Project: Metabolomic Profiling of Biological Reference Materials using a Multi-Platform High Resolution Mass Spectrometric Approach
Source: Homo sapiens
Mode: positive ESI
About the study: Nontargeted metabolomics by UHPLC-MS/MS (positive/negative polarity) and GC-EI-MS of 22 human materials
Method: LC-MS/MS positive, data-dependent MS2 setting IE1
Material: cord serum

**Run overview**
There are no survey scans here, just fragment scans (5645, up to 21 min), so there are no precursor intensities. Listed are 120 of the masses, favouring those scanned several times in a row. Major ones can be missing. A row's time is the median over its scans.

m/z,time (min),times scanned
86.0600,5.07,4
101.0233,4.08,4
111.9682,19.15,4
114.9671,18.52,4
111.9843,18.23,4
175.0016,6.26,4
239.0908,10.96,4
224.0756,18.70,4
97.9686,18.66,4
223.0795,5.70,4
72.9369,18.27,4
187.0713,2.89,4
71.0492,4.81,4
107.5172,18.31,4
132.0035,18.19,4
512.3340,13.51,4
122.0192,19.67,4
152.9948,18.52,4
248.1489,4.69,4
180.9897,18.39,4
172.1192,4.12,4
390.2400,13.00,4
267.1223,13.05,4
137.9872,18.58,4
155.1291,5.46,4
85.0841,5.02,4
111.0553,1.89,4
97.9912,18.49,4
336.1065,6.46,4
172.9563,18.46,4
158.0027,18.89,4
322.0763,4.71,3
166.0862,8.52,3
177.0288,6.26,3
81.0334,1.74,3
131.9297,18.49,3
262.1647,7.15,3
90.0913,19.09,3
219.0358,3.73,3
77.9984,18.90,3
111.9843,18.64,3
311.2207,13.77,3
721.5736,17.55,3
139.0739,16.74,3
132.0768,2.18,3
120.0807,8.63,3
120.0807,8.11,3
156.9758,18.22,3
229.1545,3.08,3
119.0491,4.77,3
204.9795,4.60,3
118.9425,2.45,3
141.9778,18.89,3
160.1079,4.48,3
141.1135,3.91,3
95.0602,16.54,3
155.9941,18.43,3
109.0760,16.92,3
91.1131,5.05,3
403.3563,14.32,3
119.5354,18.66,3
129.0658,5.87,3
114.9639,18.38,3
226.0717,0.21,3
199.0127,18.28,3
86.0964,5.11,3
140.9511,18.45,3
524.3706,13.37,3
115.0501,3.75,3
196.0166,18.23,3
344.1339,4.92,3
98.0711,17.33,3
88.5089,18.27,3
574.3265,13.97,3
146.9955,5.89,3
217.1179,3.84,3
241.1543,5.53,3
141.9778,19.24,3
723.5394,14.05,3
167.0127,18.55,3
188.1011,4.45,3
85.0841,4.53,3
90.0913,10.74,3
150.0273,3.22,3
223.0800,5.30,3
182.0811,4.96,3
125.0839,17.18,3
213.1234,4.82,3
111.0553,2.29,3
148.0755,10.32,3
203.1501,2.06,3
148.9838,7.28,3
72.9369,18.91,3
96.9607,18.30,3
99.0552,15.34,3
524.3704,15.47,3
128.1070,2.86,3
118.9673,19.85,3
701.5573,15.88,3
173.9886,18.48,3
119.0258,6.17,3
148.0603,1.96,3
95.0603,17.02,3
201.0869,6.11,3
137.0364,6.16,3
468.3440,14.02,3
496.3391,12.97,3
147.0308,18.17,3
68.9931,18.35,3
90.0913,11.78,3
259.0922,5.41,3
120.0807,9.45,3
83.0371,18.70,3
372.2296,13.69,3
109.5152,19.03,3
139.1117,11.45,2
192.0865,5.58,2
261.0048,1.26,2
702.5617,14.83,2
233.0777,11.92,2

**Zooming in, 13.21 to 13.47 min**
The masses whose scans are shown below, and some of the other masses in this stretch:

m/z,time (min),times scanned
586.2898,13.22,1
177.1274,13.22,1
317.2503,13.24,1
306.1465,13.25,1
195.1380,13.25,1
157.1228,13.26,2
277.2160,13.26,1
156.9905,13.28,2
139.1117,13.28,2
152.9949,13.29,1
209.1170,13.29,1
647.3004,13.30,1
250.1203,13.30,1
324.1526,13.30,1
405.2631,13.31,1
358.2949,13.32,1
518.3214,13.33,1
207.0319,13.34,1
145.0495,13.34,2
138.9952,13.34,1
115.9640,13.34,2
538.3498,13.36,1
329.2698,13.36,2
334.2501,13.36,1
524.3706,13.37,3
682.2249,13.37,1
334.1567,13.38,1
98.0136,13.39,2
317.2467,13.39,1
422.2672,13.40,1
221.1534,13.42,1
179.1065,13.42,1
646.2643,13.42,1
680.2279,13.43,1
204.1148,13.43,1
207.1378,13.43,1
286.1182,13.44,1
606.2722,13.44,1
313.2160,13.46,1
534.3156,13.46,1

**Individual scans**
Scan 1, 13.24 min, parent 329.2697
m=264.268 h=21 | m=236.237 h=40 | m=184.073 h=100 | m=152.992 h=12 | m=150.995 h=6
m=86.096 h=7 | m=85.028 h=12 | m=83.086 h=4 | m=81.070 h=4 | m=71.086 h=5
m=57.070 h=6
Small ions: 86.096 C5H12N+, 85.028 C4H5O2+, 71.086 C5H11+, 57.070 C4H9+.

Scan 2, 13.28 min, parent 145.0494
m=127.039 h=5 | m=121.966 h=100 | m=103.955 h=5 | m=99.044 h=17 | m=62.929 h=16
Ion formula C6H9O4+; adduct and structure open. Possibly formed in the source. Much of the strong signal is not assigned to this ion.

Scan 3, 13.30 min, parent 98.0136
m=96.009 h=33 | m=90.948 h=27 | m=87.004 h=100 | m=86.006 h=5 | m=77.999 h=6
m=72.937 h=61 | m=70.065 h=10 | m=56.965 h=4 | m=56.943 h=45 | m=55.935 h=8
Reads as inorganic or metal-containing ion. A better scan would help confirm this.

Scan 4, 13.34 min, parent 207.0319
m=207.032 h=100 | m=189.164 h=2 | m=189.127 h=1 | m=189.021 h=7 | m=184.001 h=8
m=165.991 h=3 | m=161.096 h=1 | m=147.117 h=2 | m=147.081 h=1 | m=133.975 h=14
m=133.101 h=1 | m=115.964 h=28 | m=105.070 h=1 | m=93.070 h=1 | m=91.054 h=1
Mass differences fit H2O to 189.021.

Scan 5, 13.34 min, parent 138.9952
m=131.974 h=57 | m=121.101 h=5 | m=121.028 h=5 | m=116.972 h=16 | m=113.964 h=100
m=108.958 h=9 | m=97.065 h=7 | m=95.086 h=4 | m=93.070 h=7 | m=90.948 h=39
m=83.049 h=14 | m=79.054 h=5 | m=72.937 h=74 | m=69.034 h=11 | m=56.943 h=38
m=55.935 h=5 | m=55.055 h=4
Reads as inorganic or metal-containing ion.

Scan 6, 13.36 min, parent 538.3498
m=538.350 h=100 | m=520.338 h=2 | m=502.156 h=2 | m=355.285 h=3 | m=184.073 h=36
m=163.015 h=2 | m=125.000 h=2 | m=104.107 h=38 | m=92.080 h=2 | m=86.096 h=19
Likely the lipid LPC 18:1;O (C26H52NO8P, [M+H]+).
Peak assignments: 86.096 C5H12N+ | 104.107 C5H14NO+ | 125.000 C2H6O4P+ | 163.015 C5H8O4P+ | 184.073 C5H15NO4P+ | 355.285 C21H39O4+ | 520.338 C26H51NO7P+ | 538.350 C26H53NO8P+ (precursor)

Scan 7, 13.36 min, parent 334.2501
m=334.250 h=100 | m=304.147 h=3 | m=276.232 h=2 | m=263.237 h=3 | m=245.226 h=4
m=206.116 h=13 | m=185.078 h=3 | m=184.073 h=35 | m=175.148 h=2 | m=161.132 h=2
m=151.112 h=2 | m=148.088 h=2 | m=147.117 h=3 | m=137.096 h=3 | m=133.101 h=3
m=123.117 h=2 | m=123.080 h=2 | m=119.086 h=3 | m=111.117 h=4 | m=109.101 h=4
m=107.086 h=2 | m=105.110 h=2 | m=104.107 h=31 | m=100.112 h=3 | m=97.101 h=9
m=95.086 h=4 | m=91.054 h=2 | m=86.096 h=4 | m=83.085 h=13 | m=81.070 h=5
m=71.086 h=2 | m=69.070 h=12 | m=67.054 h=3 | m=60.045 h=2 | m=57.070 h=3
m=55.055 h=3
Small ions: 161.132 C12H17+, 151.112 C10H15O+, 147.117 C11H15+, 137.096 C9H13O+, 133.101 C10H13+, 123.117 C9H15+, 123.080 C8H11O+, 119.086 C9H11+, 111.117 C8H15+, 109.101 C8H13+, 107.086 C8H11+, 104.107 C5H14NO+, 100.112 C6H14N+, 97.101 C7H13+, 95.086 C7H11+, 91.054 C7H7+, 86.096 C5H12N+, 83.085 C6H11+, 81.070 C6H9+, 71.086 C5H11+, 69.070 C5H9+, 67.054 C5H7+, 60.045 C2H6NO+, 57.070 C4H9+, 55.055 C4H7+. Commonly read as 104.107 (choline), though other structures fit.

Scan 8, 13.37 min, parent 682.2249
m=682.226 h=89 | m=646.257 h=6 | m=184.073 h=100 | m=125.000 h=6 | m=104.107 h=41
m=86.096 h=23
Small ions: 104.107 C5H14NO+, 86.096 C5H12N+. Commonly read as 104.107 (choline), though other structures fit. Formula candidates: C36H37NNaO11+, score 0.33.

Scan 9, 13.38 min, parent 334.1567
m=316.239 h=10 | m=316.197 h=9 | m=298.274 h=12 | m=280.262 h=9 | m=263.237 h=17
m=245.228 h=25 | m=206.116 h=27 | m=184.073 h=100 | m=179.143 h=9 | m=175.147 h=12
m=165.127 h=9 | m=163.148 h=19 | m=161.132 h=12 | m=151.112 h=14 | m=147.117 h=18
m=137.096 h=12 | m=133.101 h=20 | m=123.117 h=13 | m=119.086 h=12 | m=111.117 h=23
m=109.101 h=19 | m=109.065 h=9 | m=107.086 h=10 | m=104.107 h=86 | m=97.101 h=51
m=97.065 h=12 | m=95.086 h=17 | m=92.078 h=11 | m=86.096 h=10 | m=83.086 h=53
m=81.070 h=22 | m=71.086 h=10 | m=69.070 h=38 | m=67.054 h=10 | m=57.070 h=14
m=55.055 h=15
Small ions: 165.127 C11H17O+, 163.148 C12H19+, 161.132 C12H17+, 151.112 C10H15O+, 147.117 C11H15+, 137.096 C9H13O+, 133.101 C10H13+, 123.117 C9H15+, 119.086 C9H11+, 111.117 C8H15+, 109.101 C8H13+, 109.065 C7H9O+, 107.086 C8H11+, 104.107 C5H14NO+, 97.101 C7H13+, 97.065 C6H9O+, 95.086 C7H11+, 86.096 C5H12N+, 83.086 C6H11+, 81.070 C6H9+, 71.086 C5H11+, 69.070 C5H9+, 67.054 C5H7+, 57.070 C4H9+, 55.055 C4H7+. Commonly read as 104.107 (choline), though other structures fit.

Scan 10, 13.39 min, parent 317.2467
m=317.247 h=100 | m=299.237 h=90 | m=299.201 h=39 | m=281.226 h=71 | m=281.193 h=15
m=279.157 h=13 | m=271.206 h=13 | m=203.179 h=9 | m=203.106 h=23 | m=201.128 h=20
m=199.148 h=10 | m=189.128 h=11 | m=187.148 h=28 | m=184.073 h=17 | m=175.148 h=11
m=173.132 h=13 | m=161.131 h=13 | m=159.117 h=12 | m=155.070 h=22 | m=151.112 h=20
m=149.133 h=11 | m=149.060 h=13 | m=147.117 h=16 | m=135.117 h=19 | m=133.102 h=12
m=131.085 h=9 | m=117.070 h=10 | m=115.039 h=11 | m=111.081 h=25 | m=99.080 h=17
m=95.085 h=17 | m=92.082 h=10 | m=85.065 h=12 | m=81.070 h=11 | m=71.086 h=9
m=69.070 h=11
C21H33O2+; most likely C21H32O2 as [M+H]+. No structure assigned.
Chance of each structure for C21H32O2 [M+H]+: 0.40 pregnenolone, CC(=O)C1CCC2C3CC=C4CC(O)CCC4(C)C3CCC12C | 0.07 CC12CCC3C(CC=C4CC(O)CCC43C)C1CCC2=CCO | 0.07 CC1(O)CC23CCC4C(CC=C5CC(O)CCC54C)C2CCC13 | 0.04 CC=C1C(O)CC2C3CC=C4CC(O)CCC4(C)C3CCC12C (in silico) | 0.42 other
Peak assignments: 69.070 C5H9+ | 71.086 C5H11+ | 81.070 C6H9+ | 85.065 C5H9O+ | 95.085 C7H11+ | 99.080 C6H11O+ | 111.081 C7H11O+ | 117.070 C9H9+ | 131.085 C10H11+ | 133.102 C10H13+ | 135.117 C10H15+ | 147.117 C11H15+ | 149.060 C9H9O2+ | 149.133 C11H17+ | 151.112 C10H15O+ | 159.117 C12H15+ | 173.132 C13H17+ | 175.148 C13H19+ | 187.148 C14H19+ | 189.128 C13H17O+ | 199.148 C15H19+ | 201.128 C14H17O+ | 203.106 C13H15O2+ | 203.179 C15H23+ | 271.206 C19H27O+ | 281.226 C21H29+ | 299.237 C21H31O+ | 317.247 C21H33O2+ (precursor)

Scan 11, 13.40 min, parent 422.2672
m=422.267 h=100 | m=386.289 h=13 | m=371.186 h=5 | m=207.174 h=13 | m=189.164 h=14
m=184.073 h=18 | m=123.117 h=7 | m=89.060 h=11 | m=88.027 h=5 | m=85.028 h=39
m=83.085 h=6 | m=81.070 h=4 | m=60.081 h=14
Small ions: 123.117 C9H15+, 89.060 C4H9O2+, 85.028 C4H5O2+, 83.085 C6H11+, 81.070 C6H9+, 60.081 C3H10N+. Commonly read as 89.060 (polyethylene glycol unit), 85.028 (the acylcarnitine marker), though other structures fit. Formula candidates: C20H41NO6P+, score 0.20.

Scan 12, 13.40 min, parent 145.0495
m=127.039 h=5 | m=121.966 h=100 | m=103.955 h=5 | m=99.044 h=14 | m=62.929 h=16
Ion formula C6H9O4+; adduct and structure open. Much of the strong signal is not assigned to this ion.

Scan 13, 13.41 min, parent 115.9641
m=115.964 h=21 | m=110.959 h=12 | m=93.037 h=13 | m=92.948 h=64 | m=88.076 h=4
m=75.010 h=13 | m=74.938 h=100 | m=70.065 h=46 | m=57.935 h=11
Reads as inorganic or metal-containing ion.

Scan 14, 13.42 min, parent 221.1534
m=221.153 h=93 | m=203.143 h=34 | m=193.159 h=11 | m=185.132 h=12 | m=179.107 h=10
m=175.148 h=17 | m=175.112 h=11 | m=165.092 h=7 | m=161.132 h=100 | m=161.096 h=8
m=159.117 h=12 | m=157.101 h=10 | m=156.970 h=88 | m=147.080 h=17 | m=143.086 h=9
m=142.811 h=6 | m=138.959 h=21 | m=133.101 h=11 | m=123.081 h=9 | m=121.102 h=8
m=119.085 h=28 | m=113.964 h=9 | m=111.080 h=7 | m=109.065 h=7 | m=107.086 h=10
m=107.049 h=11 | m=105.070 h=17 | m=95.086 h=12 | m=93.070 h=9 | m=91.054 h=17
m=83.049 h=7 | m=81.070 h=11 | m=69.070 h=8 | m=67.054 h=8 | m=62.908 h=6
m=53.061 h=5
C14H21O2+; most likely C14H20O2 as [M+H]+. No structure assigned.
Chance of each structure for C14H20O2 [M+H]+: 0.13 C=C1CCCC2(C)CC3OC(=O)CC3CC12 | 0.87 other
Peak assignments: 67.054 C5H7+ | 69.070 C5H9+ | 81.070 C6H9+ | 83.049 C5H7O+ | 91.054 C7H7+ | 93.070 C7H9+ | 95.086 C7H11+ | 105.070 C8H9+ | 107.049 C7H7O+ | 107.086 C8H11+ | 109.065 C7H9O+ | 111.080 C7H11O+ | 119.085 C9H11+ | 121.102 C9H13+ | 123.081 C8H11O+ | 133.101 C10H13+ | 143.086 C11H11+ | 147.080 C10H11O+ | 157.101 C12H13+ | 159.117 C12H15+ | 161.096 C11H13O+ | 161.132 C12H17+ | 165.092 C10H13O2+ | 175.112 C12H15O+ | 175.148 C13H19+ | 179.107 C11H15O2+ | 185.132 C14H17+ | 193.159 C13H21O+ | 203.143 C14H19O+ | 221.153 C14H21O2+ (precursor)

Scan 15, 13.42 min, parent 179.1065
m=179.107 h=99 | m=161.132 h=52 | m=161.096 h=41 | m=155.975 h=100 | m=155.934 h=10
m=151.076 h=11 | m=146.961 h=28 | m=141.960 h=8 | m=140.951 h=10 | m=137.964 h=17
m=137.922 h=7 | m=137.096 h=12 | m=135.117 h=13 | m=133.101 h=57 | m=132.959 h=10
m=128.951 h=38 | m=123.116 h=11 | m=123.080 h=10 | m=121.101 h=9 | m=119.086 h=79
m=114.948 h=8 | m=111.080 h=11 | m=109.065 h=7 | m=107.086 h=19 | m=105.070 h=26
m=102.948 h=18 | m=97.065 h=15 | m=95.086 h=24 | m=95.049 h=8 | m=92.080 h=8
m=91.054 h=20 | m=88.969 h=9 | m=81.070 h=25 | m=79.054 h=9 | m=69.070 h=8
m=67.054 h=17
C11H15O2+; most likely C11H14O2 as [M+H]+. No structure assigned.
Chance of each structure for C11H14O2 [M+H]+: 0.08 CC12CCC(=O)C=C1CCCC2=O | 0.07 4,7a-dimethyl-2,3,6,7-tetrahydroindene-1,5-dione, CC1=C2CCC(=O)C2(C)CCC1=O | 0.85 other
Peak assignments: 67.054 C5H7+ | 69.070 C5H9+ | 79.054 C6H7+ | 81.070 C6H9+ | 91.054 C7H7+ | 95.049 C6H7O+ | 95.086 C7H11+ | 97.065 C6H9O+ | 105.070 C8H9+ | 107.086 C8H11+ | 109.065 C7H9O+ | 111.080 C7H11O+ | 119.086 C9H11+ | 121.101 C9H13+ | 123.080 C8H11O+ | 123.116 C9H15+ | 133.101 C10H13+ | 135.117 C10H15+ | 137.096 C9H13O+ | 151.076 C9H11O2+ | 161.096 C11H13O+ | 179.107 C11H15O2+ (precursor)

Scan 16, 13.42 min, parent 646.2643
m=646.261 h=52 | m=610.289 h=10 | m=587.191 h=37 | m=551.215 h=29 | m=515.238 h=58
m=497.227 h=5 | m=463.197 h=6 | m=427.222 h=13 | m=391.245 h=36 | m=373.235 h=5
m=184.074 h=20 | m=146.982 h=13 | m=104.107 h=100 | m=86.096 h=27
Mass differences fit HCl to 610.289, C3H9N to 587.191. Small ions: 104.107 C5H14NO+, 86.096 C5H12N+. Commonly read as 104.107 (choline), though other structures fit. Formula candidates: C33H42N3NaO7P+, score 0.25.

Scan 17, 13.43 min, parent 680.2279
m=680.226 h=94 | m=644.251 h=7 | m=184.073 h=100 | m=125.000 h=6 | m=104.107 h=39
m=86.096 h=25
Small ions: 104.107 C5H14NO+, 86.096 C5H12N+. Commonly read as 104.107 (choline), though other structures fit.

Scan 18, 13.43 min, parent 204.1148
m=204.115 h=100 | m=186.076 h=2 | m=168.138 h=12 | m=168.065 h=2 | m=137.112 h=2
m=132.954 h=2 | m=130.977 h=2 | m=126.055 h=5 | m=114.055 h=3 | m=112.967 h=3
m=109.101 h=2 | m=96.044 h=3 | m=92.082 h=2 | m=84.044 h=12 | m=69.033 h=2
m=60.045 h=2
Mass differences fit HCl to 168.138. Small ions: 168.138 C10H18NO+, 109.101 C8H13+, 96.044 C5H6NO+, 84.044 C4H6NO+, 60.045 C2H6NO+. Commonly read as 84.044 (glutamate or glutamine fragment), though other structures fit.

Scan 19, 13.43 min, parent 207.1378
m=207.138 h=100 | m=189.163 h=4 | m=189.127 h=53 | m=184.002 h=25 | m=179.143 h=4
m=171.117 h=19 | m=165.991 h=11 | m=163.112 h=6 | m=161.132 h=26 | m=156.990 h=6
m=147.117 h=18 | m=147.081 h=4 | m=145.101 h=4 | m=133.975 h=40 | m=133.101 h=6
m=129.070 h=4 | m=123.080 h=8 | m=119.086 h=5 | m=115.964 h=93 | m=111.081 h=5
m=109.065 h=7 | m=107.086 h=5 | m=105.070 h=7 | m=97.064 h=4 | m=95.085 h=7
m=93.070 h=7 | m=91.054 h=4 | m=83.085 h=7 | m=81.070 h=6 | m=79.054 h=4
Ion formula C13H19O2+; adduct and structure open.

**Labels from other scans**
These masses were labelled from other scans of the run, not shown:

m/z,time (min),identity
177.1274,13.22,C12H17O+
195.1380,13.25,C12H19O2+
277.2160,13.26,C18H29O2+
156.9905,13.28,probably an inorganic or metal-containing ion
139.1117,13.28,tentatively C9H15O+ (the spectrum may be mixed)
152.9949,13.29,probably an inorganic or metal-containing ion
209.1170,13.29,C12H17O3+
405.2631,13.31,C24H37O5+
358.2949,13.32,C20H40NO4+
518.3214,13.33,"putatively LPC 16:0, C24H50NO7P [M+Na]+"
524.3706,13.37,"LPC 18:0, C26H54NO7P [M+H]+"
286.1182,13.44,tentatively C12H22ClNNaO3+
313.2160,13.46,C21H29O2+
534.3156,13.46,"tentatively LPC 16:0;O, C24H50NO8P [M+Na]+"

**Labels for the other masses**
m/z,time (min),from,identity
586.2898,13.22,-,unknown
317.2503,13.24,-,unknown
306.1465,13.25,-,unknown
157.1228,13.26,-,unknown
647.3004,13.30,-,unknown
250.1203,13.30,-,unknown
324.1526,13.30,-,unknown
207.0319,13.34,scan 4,unknown
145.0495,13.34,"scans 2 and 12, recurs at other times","probably C6H9O4+ (the spectrum may be mixed) (perhaps background, or a peak's tail)"
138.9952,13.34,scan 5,probably an inorganic or metal-containing ion
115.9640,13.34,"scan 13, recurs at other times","probably an inorganic or metal-containing ion (perhaps background, or a peak's tail)"
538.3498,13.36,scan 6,"likely LPC 18:1;O, C26H52NO8P [M+H]+"
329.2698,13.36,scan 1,unknown
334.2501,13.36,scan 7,unknown
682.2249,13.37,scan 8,unknown
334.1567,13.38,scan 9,unknown
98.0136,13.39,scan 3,probably an inorganic or metal-containing ion
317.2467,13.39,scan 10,probably C21H32O2 [M+H]+
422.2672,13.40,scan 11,unknown
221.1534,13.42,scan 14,probably C14H20O2 [M+H]+
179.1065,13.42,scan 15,probably C11H14O2 [M+H]+
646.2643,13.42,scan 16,unknown
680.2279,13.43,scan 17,unknown
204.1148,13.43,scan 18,unknown
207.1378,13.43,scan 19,probably C13H19O2+
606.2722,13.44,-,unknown